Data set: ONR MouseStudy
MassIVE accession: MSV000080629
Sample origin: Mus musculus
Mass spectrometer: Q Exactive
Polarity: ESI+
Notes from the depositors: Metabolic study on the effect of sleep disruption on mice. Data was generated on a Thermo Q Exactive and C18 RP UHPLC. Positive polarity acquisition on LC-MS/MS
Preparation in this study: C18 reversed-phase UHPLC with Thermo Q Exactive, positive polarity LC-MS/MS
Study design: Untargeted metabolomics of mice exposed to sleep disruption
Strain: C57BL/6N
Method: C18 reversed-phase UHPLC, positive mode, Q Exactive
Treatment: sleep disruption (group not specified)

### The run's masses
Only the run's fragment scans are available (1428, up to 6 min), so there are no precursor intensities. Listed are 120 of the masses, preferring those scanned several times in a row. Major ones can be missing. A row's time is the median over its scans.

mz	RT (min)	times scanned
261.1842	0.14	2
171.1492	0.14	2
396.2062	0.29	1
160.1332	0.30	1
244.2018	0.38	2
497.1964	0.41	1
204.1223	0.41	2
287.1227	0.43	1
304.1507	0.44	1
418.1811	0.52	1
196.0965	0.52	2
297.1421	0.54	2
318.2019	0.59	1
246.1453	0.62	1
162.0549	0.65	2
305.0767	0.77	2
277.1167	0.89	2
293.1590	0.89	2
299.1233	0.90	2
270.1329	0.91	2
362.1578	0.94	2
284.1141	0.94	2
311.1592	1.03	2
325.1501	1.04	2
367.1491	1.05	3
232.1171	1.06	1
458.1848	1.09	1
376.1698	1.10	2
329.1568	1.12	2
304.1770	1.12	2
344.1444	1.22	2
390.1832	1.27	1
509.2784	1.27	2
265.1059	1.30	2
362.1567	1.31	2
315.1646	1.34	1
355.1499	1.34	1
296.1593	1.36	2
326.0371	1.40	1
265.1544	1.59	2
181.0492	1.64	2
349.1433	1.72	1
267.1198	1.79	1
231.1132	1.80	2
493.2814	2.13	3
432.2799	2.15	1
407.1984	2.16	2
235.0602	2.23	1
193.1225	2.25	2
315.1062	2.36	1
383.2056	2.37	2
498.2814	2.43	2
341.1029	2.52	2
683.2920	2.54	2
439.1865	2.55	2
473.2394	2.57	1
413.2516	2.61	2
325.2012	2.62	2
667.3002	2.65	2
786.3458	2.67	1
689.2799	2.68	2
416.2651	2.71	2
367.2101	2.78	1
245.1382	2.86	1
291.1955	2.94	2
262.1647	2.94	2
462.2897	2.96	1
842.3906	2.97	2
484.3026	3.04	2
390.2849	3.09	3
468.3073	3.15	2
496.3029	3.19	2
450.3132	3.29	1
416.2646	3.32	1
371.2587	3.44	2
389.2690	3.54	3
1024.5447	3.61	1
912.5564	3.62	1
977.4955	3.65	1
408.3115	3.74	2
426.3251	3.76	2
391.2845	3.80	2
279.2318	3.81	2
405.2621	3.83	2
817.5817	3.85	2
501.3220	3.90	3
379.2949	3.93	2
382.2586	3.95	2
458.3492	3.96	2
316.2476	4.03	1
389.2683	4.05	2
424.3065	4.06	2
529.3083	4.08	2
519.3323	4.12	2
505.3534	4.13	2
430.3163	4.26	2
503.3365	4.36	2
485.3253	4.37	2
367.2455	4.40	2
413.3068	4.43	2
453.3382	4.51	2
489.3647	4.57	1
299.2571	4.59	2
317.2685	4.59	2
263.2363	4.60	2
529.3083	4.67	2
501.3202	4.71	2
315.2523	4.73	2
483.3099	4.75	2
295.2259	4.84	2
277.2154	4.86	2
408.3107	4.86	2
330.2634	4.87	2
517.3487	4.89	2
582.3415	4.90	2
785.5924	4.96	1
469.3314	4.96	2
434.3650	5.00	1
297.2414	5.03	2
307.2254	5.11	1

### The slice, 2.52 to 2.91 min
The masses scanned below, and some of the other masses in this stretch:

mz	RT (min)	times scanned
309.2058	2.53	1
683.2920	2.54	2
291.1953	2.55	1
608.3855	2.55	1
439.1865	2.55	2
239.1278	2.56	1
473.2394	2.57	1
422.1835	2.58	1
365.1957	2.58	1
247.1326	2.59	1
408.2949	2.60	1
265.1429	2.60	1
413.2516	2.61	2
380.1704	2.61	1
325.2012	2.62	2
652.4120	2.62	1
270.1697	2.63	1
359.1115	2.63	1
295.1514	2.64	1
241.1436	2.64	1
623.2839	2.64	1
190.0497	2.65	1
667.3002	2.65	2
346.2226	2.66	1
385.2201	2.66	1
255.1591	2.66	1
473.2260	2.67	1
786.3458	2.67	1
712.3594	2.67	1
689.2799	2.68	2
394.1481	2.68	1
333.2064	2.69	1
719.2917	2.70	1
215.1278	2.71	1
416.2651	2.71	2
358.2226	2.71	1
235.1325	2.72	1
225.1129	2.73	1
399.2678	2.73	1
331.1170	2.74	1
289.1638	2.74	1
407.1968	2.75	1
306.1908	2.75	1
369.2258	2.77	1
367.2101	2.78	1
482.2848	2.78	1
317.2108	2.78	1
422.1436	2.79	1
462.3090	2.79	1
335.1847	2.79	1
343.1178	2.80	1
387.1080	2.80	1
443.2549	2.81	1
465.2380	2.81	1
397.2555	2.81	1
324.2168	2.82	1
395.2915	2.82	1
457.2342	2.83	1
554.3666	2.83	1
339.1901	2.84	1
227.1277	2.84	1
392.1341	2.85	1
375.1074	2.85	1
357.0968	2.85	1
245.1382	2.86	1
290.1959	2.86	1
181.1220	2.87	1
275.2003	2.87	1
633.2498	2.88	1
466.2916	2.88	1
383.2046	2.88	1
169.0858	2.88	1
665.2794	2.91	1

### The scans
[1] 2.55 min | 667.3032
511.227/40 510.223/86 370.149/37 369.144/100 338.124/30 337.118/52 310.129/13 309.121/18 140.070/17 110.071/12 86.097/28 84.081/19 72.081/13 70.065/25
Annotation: Fragments with one fitting formula: 86.097 C5H12N+, 84.081 C5H10N+, 72.081 C4H10N+, 70.065 C4H8N+. Commonly read as 86.097 (leucine or isoleucine immonium), 84.081 (lysine or pipecolate immonium), 70.065 (proline immonium), though other structures fit. Formula: undetermined. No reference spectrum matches.

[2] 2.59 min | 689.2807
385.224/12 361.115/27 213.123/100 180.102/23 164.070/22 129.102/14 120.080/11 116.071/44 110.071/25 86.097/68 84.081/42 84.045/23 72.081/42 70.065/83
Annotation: Fragments with one fitting formula: 120.080 C8H10N+, 116.071 C5H10NO2+, 86.097 C5H12N+, 84.081 C5H10N+, 84.045 C4H6NO+, 72.081 C4H10N+, 70.065 C4H8N+. Commonly read as 86.097 (leucine or isoleucine immonium), 84.081 (lysine or pipecolate immonium), 84.045 (glutamate or glutamine fragment), though other structures fit. Formula: undetermined. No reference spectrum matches.

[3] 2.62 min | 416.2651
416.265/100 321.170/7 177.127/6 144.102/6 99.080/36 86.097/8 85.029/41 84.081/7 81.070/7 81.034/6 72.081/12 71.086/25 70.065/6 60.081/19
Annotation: Tentatively the lipid CAR 14:2;O3 (C21H37NO7, [M+H]+).
Peak assignments: m/z 416.265 C21H38NO7+ precursor | m/z 321.170 C18H25O5+ | m/z 177.127 C12H17O+ | m/z 144.102 C7H14NO2+ | m/z 99.080 C6H11O+ | m/z 86.097 C5H12N+ | m/z 85.029 C4H5O2+ | m/z 84.081 C5H10N+ | m/z 81.070 C6H9+ | m/z 81.034 C5H5O+ | m/z 72.081 C4H10N+ | m/z 71.086 C5H11+ | m/z 70.065 C4H8N+ | m/z 60.081 C3H10N+

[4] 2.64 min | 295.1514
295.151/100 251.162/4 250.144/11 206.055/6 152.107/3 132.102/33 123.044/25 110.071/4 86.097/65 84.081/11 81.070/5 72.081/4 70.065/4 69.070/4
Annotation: Fragments with one fitting formula: 86.097 C5H12N+, 84.081 C5H10N+, 81.070 C6H9+, 72.081 C4H10N+, 70.065 C4H8N+, 69.070 C5H9+. Commonly read as 86.097 (leucine or isoleucine immonium), 84.081 (lysine or pipecolate immonium), though other structures fit. Formula: undetermined. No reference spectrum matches.

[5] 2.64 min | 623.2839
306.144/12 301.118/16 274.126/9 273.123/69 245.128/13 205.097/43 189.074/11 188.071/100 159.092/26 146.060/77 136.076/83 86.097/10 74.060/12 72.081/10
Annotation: Ion formula probably C31H39N6O8+.
Peak assignments: m/z 306.144 C15H20N3O4+ | m/z 273.123 C15H17N2O3+ | m/z 245.128 C14H17N2O2+ | m/z 205.097 C11H13N2O2+ | m/z 188.071 C11H10NO2+ | m/z 159.092 C10H11N2+ | m/z 146.060 C9H8NO+ | m/z 136.076 C8H10NO+ | m/z 86.097 C5H12N+ | m/z 74.060 C3H8NO+ | m/z 72.081 C4H10N+

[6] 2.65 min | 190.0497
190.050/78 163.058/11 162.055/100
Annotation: Likely Kynurenic acid, O=C(O)c1cc(=O)c2ccccc2[nH]1 (C10H7NO3, [M+H]+).
Structure candidates for C10H7NO3 [M+H]+, most likely first: Kynurenic acid, O=C(O)c1cc(=O)c2ccccc2[nH]1: 79% | 8-hydroxy-2-quinolinecarboxylic acid, O=C(O)c1ccc2cccc(O)c2n1: 5% | something else: 16%
Peak assignments: m/z 190.050 C10H8NO3+ precursor | m/z 162.055 C9H8NO2+ (loss of CO)

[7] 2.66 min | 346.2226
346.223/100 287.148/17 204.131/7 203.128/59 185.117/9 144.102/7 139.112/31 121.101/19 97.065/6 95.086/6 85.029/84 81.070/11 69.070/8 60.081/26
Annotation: Lipid: CAR 10:1;O2 (C17H31NO6, [M+H]+).
Peak assignments: m/z 346.223 C17H32NO6+ precursor | m/z 287.148 C14H23O6+ (loss of C3H9N) | m/z 203.128 C10H19O4+ (loss of C7H13NO2) | m/z 185.117 C10H17O3+ (loss of C7H15NO3) | m/z 144.102 C7H14NO2+ | m/z 139.112 C9H15O+ | m/z 97.065 C6H9O+ | m/z 95.086 C7H11+ | m/z 85.029 C4H5O2+ | m/z 81.070 C6H9+ | m/z 69.070 C5H9+ | m/z 60.081 C3H10N+

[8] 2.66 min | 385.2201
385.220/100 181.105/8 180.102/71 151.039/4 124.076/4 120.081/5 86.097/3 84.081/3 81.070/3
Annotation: Fragments with one fitting formula: 120.081 C8H10N+. Formula: undetermined. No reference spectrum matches.

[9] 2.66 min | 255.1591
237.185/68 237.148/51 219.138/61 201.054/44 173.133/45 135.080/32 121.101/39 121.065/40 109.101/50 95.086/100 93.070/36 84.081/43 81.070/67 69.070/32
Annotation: Neutral losses: H2O to 237.148, 2 H2O to 219.138, C6H10O4 to 109.101. Fragments with one fitting formula: 109.101 C8H13+, 95.086 C7H11+, 93.070 C7H9+, 84.081 C5H10N+, 81.070 C6H9+, 69.070 C5H9+. Commonly read as 84.081 (lysine or pipecolate immonium), though other structures fit. Formula: undetermined. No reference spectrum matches.

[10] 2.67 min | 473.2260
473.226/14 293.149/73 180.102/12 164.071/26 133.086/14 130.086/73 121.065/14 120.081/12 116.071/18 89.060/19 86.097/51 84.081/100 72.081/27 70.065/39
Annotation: Fragments with one fitting formula: 120.081 C8H10N+, 116.071 C5H10NO2+, 89.060 C4H9O2+, 86.097 C5H12N+, 84.081 C5H10N+, 72.081 C4H10N+, 70.065 C4H8N+. Commonly read as 89.060 (polyethylene glycol unit), 86.097 (leucine or isoleucine immonium), 84.081 (lysine or pipecolate immonium), though other structures fit. Formula: undetermined. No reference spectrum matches.

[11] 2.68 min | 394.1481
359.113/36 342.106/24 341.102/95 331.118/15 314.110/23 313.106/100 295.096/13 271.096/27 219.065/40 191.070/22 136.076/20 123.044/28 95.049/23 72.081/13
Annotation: Likely formula C19H20O8 ([M+NH4]+, ion C19H24NO8+).
Peak assignments: m/z 359.113 C19H19O7+ (loss of H2O + NH3) | m/z 341.102 C19H17O6+ (loss of 2 H2O + NH3) | m/z 331.118 C18H19O6+ (loss of CH5NO2) | m/z 313.106 C18H17O5+ | m/z 295.096 C18H15O4+ | m/z 271.096 C16H15O4+ (loss of C3H9NO4) | m/z 219.065 C12H11O4+ (loss of C7H13NO4) | m/z 191.070 C11H11O3+ | m/z 123.044 C7H7O2+ | m/z 95.049 C6H7O+

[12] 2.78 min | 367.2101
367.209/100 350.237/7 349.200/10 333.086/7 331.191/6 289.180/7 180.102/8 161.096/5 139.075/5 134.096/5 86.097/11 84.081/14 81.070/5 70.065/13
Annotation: Neutral losses: H2O to 349.200, 2 H2O to 331.191. Fragments with one fitting formula: 134.096 C9H12N+, 86.097 C5H12N+, 84.081 C5H10N+, 81.070 C6H9+, 70.065 C4H8N+. Commonly read as 86.097 (leucine or isoleucine immonium), 84.081 (lysine or pipecolate immonium), 70.065 (proline immonium), though other structures fit. Formula: undetermined. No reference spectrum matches.

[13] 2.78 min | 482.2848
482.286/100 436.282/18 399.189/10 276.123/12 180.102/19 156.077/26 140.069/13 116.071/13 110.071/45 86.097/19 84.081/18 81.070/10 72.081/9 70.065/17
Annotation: Ion formula C24H40N3O7+; adduct and structure open. A better scan would help confirm this.
Peak assignments: m/z 482.286 C24H40N3O7+ precursor | m/z 436.282 C23H38N3O5+ (loss of CH2O2) | m/z 276.123 C15H18NO4+ | m/z 180.102 C10H14NO2+ | m/z 156.077 C6H10N3O2+ | m/z 116.071 C5H10NO2+ | m/z 110.071 C5H8N3+ | m/z 86.097 C5H12N+ | m/z 84.081 C5H10N+ | m/z 81.070 C6H9+ | m/z 72.081 C4H10N+ | m/z 70.065 C4H8N+

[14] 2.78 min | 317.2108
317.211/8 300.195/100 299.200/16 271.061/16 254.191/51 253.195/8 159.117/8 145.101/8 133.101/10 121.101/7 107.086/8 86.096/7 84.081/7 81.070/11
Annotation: Ion formula C20H29O3+; adduct and structure open. Some main peaks are unassigned, so the spectrum may be mixed.

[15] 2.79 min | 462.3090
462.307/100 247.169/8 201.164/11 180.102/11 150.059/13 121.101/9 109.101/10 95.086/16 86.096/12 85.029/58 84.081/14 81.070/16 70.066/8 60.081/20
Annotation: Likely formula C23H43NO8 ([M+H]+, ion C23H44NO8+).
Peak assignments: m/z 462.307 C23H44NO8+ precursor | m/z 247.169 C16H23O2+ | m/z 201.164 C15H21+ | m/z 180.102 C10H14NO2+ | m/z 109.101 C8H13+ | m/z 95.086 C7H11+ | m/z 86.096 C5H12N+ | m/z 85.029 C4H5O2+ | m/z 84.081 C5H10N+ | m/z 81.070 C6H9+ | m/z 70.066 C4H8N+ | m/z 60.081 C3H10N+

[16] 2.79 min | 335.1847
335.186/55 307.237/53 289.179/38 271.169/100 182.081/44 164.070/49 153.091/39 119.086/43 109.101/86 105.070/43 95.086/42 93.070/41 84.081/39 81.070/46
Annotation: Neutral losses: CH2O2 to 289.179, CH2O2 + H2O to 271.169. Fragments with one fitting formula: 119.086 C9H11+, 109.101 C8H13+, 105.070 C8H9+, 95.086 C7H11+, 93.070 C7H9+, 84.081 C5H10N+, 81.070 C6H9+. Commonly read as 84.081 (lysine or pipecolate immonium), though other structures fit. Formula: undetermined. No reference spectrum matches.

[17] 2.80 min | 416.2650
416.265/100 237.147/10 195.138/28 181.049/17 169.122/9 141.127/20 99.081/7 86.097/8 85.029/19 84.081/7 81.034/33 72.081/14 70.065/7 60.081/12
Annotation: Likely formula C21H37NO7 ([M+H]+, ion C21H38NO7+).
Peak assignments: m/z 416.265 C21H38NO7+ precursor | m/z 237.147 C14H21O3+ (loss of C7H17NO4) | m/z 195.138 C12H19O2+ | m/z 181.049 C9H9O4+ | m/z 169.122 C10H17O2+ | m/z 141.127 C9H17O+ | m/z 99.081 C6H11O+ | m/z 86.097 C5H12N+ | m/z 85.029 C4H5O2+ | m/z 84.081 C5H10N+ | m/z 81.034 C5H5O+ | m/z 72.081 C4H10N+ | m/z 70.065 C4H8N+ | m/z 60.081 C3H10N+

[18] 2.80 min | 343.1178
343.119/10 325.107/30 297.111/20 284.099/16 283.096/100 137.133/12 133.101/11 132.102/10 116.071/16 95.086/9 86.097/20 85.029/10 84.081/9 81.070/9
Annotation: Neutral losses: H2O to 325.107, CH2O2 to 297.111, C2H4O2 to 283.096. Fragments with one fitting formula: 137.133 C10H17+, 116.071 C5H10NO2+, 95.086 C7H11+, 86.097 C5H12N+, 85.029 C4H5O2+, 84.081 C5H10N+, 81.070 C6H9+. Commonly read as 86.097 (leucine or isoleucine immonium), though other structures fit. Formula: undetermined. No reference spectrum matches.

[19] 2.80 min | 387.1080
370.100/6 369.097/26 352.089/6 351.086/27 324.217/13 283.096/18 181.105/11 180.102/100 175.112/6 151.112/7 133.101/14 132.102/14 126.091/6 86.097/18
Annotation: Neutral losses: H2O to 369.097, 2 H2O to 351.086. Fragments with one fitting formula: 86.097 C5H12N+. Commonly read as 86.097 (leucine or isoleucine immonium), though other structures fit. Tentative formulas, best first: C21H15N4O4+ 0.48. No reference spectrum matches.

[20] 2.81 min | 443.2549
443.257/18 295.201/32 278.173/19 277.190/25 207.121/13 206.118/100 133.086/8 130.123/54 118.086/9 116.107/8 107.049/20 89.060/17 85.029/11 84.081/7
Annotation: Likely formula C25H34N2O5 ([M+H]+, ion C25H35N2O5+). A better scan would help confirm this.
Structure candidates for C25H34N2O5 [M+H]+, most likely first: O=C(CCc1ccc(O)cc1)NCCCN(CCCCO)C(=O)CCc1ccc(O)cc1 (in silico): 13% | something else: 87%
Peak assignments: m/z 443.257 C25H35N2O5+ precursor | m/z 295.201 C16H27N2O3+ (loss of C9H8O2) | m/z 277.190 C16H25N2O2+ (loss of C9H10O3) | m/z 206.118 C12H16NO2+ | m/z 130.123 C7H16NO+ | m/z 118.086 C5H12NO2+ | m/z 116.107 C6H14NO+ | m/z 107.049 C7H7O+ | m/z 85.029 C4H5O2+ | m/z 84.081 C5H10N+

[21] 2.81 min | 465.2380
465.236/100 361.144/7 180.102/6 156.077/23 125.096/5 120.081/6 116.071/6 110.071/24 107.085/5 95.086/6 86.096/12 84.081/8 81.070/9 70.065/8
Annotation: Comes out with scan 20, and together they fit one molecule, C25H34N2O5, as [M+H]+ there and [M+Na]+ here. From this scan alone: Fragments with one fitting formula: 120.081 C8H10N+, 116.071 C5H10NO2+, 107.085 C8H11+, 95.086 C7H11+, 86.096 C5H12N+, 84.081 C5H10N+, 81.070 C6H9+, 70.065 C4H8N+. Commonly read as 120.081 (phenylalanine immonium), 86.096 (leucine or isoleucine immonium), 84.081 (lysine or pipecolate immonium), though other structures fit. Formula: undetermined. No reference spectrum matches.

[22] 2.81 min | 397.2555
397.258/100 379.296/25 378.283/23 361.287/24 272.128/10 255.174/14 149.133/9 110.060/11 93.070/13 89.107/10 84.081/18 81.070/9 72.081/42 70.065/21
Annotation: Fragments with one fitting formula: 149.133 C11H17+, 93.070 C7H9+, 89.107 C4H13N2+, 84.081 C5H10N+, 81.070 C6H9+, 72.081 C4H10N+, 70.065 C4H8N+. Commonly read as 84.081 (lysine or pipecolate immonium), 70.065 (proline immonium), though other structures fit. Formula: undetermined. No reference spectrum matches.

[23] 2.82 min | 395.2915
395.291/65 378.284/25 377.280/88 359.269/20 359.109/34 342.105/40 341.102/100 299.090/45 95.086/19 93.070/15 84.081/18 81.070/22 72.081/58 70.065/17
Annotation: Ion formula probably C22H39N2O4+. A better scan would help confirm this.
Peak assignments: m/z 395.291 C22H39N2O4+ precursor | m/z 377.280 C22H37N2O3+ (loss of H2O) | m/z 359.269 C22H35N2O2+ (loss of 2 H2O) | m/z 95.086 C7H11+ | m/z 93.070 C7H9+ | m/z 84.081 C5H10N+ | m/z 81.070 C6H9+ | m/z 72.081 C4H10N+ | m/z 70.065 C4H8N+

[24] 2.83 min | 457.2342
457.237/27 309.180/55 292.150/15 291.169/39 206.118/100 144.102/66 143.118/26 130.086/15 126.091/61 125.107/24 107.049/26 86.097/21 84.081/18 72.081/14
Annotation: Ion formula probably C25H33N2O6+.
Structure candidates for C25H32N2O6 [M+H]+, most likely first: O=C(O)CCCN(CCCNC(=O)CCc1ccc(O)cc1)C(=O)CCc1ccc(O)cc1 (in silico): 12% | something else: 88%
Peak assignments: m/z 457.237 C25H33N2O6+ precursor | m/z 309.180 C16H25N2O4+ (loss of C9H8O2) | m/z 291.169 C16H23N2O3+ (loss of C9H10O3) | m/z 206.118 C12H16NO2+ | m/z 144.102 C7H14NO2+ | m/z 143.118 C7H15N2O+ | m/z 130.086 C6H12NO2+ | m/z 126.091 C7H12NO+ | m/z 125.107 C7H13N2+ | m/z 107.049 C7H7O+ | m/z 86.097 C5H12N+ | m/z 84.081 C5H10N+ | m/z 72.081 C4H10N+

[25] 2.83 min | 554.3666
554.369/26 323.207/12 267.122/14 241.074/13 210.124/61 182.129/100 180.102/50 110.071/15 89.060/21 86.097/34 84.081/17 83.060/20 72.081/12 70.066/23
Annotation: Fragments with one fitting formula: 89.060 C4H9O2+, 86.097 C5H12N+, 84.081 C5H10N+, 83.060 C4H7N2+, 72.081 C4H10N+, 70.066 C4H8N+. Commonly read as 89.060 (polyethylene glycol unit), 84.081 (lysine or pipecolate immonium), 70.066 (proline immonium), though other structures fit. Formula: undetermined. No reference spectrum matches.

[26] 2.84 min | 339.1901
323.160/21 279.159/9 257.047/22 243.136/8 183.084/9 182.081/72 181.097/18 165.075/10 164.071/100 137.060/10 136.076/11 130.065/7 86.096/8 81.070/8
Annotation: Fragments with one fitting formula: 130.065 C9H8N+, 86.096 C5H12N+, 81.070 C6H9+. Formula: undetermined. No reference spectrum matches.

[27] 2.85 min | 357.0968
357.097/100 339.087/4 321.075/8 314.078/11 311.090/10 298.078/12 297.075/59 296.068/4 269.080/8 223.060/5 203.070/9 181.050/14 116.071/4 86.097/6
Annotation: Neutral losses: 2 H2O to 321.075, CH2O2 to 311.090, C2H4O2 to 297.075. Fragments with one fitting formula: 116.071 C5H10NO2+, 86.097 C5H12N+. Tentative formulas, best first: C20H13N4O3+ 0.10. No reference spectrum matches.

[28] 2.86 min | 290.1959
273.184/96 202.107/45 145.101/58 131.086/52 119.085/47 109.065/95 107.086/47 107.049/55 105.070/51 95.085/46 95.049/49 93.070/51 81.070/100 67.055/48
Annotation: Ion formula probably C14H28NO5+.
Peak assignments: m/z 202.107 C9H16NO4+ (loss of C5H12O) | m/z 145.101 C11H13+ | m/z 131.086 C10H11+ | m/z 119.085 C9H11+ | m/z 109.065 C7H9O+ | m/z 107.086 C8H11+ | m/z 107.049 C7H7O+ | m/z 105.070 C8H9+ | m/z 95.085 C7H11+ (loss of C7H17NO5) | m/z 95.049 C6H7O+ | m/z 93.070 C7H9+ | m/z 81.070 C6H9+ | m/z 67.055 C5H7+

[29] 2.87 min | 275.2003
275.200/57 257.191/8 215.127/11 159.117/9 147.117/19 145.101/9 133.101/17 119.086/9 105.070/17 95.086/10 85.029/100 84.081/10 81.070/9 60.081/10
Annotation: Ion formula C18H27O2+; adduct and structure open.
Peak assignments: m/z 275.200 C18H27O2+ precursor | m/z 257.191 C18H25O+ (loss of H2O) | m/z 159.117 C12H15+ (loss of C6H12O2) | m/z 147.117 C11H15+ (loss of C7H12O2) | m/z 145.101 C11H13+ (loss of C7H14O2) | m/z 119.086 C9H11+ (loss of C9H16O2) | m/z 105.070 C8H9+ (loss of C10H18O2) | m/z 95.086 C7H11+ (loss of C11H16O2) | m/z 85.029 C4H5O2+ (loss of C14H22) | m/z 81.070 C6H9+ (loss of C12H18O2)

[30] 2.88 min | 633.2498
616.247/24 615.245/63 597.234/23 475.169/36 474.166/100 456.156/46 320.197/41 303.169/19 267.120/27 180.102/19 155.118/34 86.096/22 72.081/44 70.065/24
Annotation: Likely formula C33H36N4O9 ([M+H]+, ion C33H37N4O9+).
Peak assignments: m/z 615.245 C33H35N4O8+ (loss of H2O) | m/z 597.234 C33H33N4O7+ (loss of 2 H2O) | m/z 474.166 C26H24N3O6+ (loss of C7H13NO3) | m/z 456.156 C26H22N3O5+ (loss of C7H15NO4) | m/z 320.197 C17H26N3O3+ | m/z 303.169 C17H23N2O3+ | m/z 267.120 C9H19N2O7+ | m/z 180.102 C10H14NO2+ | m/z 155.118 C8H15N2O+ | m/z 86.096 C5H12N+ | m/z 72.081 C4H10N+ | m/z 70.065 C4H8N+

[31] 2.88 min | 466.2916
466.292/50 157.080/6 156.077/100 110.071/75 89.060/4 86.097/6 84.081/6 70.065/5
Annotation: Ion formula probably C24H40N3O6+.
Peak assignments: m/z 466.292 C24H40N3O6+ precursor | m/z 156.077 C6H10N3O2+ | m/z 110.071 C5H8N3+ | m/z 86.097 C5H12N+ | m/z 84.081 C5H10N+ | m/z 70.065 C4H8N+

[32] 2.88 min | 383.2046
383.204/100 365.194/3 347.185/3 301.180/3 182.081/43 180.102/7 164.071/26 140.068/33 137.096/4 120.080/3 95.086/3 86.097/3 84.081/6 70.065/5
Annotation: Fragments with one fitting formula: 120.080 C8H10N+, 95.086 C7H11+, 86.097 C5H12N+, 84.081 C5H10N+, 70.065 C4H8N+. Tentative formulas, best first: C14H32N4O6P+ 0.14. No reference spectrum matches.

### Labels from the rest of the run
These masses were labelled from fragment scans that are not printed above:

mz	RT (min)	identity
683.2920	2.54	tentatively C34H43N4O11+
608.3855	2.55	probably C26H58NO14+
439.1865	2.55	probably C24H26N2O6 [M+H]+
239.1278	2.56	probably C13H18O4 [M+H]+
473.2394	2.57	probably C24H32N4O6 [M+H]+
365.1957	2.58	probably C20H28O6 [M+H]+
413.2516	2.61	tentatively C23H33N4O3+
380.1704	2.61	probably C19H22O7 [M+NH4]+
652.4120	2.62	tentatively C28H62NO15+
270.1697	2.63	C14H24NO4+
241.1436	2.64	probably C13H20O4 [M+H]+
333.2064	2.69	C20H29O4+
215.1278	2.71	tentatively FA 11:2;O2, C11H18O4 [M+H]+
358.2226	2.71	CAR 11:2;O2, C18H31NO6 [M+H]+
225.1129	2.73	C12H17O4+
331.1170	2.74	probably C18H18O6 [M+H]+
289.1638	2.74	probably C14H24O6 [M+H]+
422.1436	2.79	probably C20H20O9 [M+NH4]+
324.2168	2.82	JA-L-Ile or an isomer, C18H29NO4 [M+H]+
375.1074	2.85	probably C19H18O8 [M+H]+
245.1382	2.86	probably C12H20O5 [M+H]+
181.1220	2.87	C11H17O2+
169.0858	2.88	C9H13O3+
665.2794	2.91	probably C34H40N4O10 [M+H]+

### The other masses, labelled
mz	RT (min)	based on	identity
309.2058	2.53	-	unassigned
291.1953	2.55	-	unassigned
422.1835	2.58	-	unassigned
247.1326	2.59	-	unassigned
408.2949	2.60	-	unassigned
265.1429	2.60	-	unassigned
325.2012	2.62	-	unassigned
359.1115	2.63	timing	probably [M+H-H2O]+ of the molecule that gives 394.1481 (C19H20O8)
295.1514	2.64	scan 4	unassigned
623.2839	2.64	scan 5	tentatively C31H39N6O8+
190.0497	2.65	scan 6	likely Kynurenic acid, C10H7NO3 [M+H]+
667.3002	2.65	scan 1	unassigned
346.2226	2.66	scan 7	CAR 10:1;O2, C17H31NO6 [M+H]+
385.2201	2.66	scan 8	unassigned
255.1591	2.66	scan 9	unassigned
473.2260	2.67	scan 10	unassigned
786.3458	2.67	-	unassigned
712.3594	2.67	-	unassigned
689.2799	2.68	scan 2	unassigned
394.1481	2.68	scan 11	probably C19H20O8 [M+NH4]+
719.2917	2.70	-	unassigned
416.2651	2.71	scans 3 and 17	tentatively CAR 14:2;O3, C21H37NO7 [M+H]+
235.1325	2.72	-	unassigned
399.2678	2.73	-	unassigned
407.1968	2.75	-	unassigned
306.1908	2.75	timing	probably [M+NH4]+ of the molecule that gives 289.1638 (C14H24O6)
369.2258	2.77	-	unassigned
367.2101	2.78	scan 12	unassigned
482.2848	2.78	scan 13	probably C24H40N3O7+
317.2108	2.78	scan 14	probably C20H29O3+ (the spectrum may be mixed)
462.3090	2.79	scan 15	probably C23H43NO8 [M+H]+
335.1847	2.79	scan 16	unassigned
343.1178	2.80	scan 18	unassigned
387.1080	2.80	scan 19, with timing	probably [M+H-H2O]+ of the molecule that gives 422.1436 (C20H20O9)
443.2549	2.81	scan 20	probably C25H34N2O5 [M+H]+
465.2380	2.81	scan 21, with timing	probably [M+Na]+ of the molecule that gives 443.2549 (C25H34N2O5)
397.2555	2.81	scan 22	unassigned
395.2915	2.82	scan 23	tentatively C22H39N2O4+
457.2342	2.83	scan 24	tentatively C25H33N2O6+
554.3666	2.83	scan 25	unassigned
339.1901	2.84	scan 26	unassigned
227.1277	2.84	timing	probably [M+H-H2O]+ of the molecule that gives 245.1382 (C12H20O5)
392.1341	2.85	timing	probably [M+NH4]+ of the molecule that gives 375.1074 (C19H18O8)
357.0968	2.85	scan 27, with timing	probably [M+H-H2O]+ of the molecule that gives 375.1074 (C19H18O8)
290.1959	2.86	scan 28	tentatively C14H28NO5+
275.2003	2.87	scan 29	C18H27O2+
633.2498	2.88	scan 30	probably C33H36N4O9 [M+H]+
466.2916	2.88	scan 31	tentatively C24H40N3O6+
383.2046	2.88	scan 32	unassigned

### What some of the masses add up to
- At 2.68 min, 2 masses probably come from one molecule, C19H20O8: 394.1481 [M+NH4]+ and 359.1115 [M+H-H2O]+.
- At 2.74 min, 2 masses probably come from one molecule, C14H24O6: 289.1638 [M+H]+ and 306.1908 [M+NH4]+.
- At 2.79 min, 2 masses probably come from one molecule, C20H20O9: 422.1436 [M+NH4]+ and 387.1080 [M+H-H2O]+.
- At 2.81 min, 2 masses probably come from one molecule, C25H34N2O5: 443.2549 [M+H]+ and 465.2380 [M+Na]+.
- At 2.85 min, 3 masses probably come from one molecule, C19H18O8: 375.1074 [M+H]+, 392.1341 [M+NH4]+ and 357.0968 [M+H-H2O]+.
- At 2.86 min, 2 masses probably come from one molecule, C12H20O5: 245.1382 [M+H]+ and 227.1277 [M+H-H2O]+.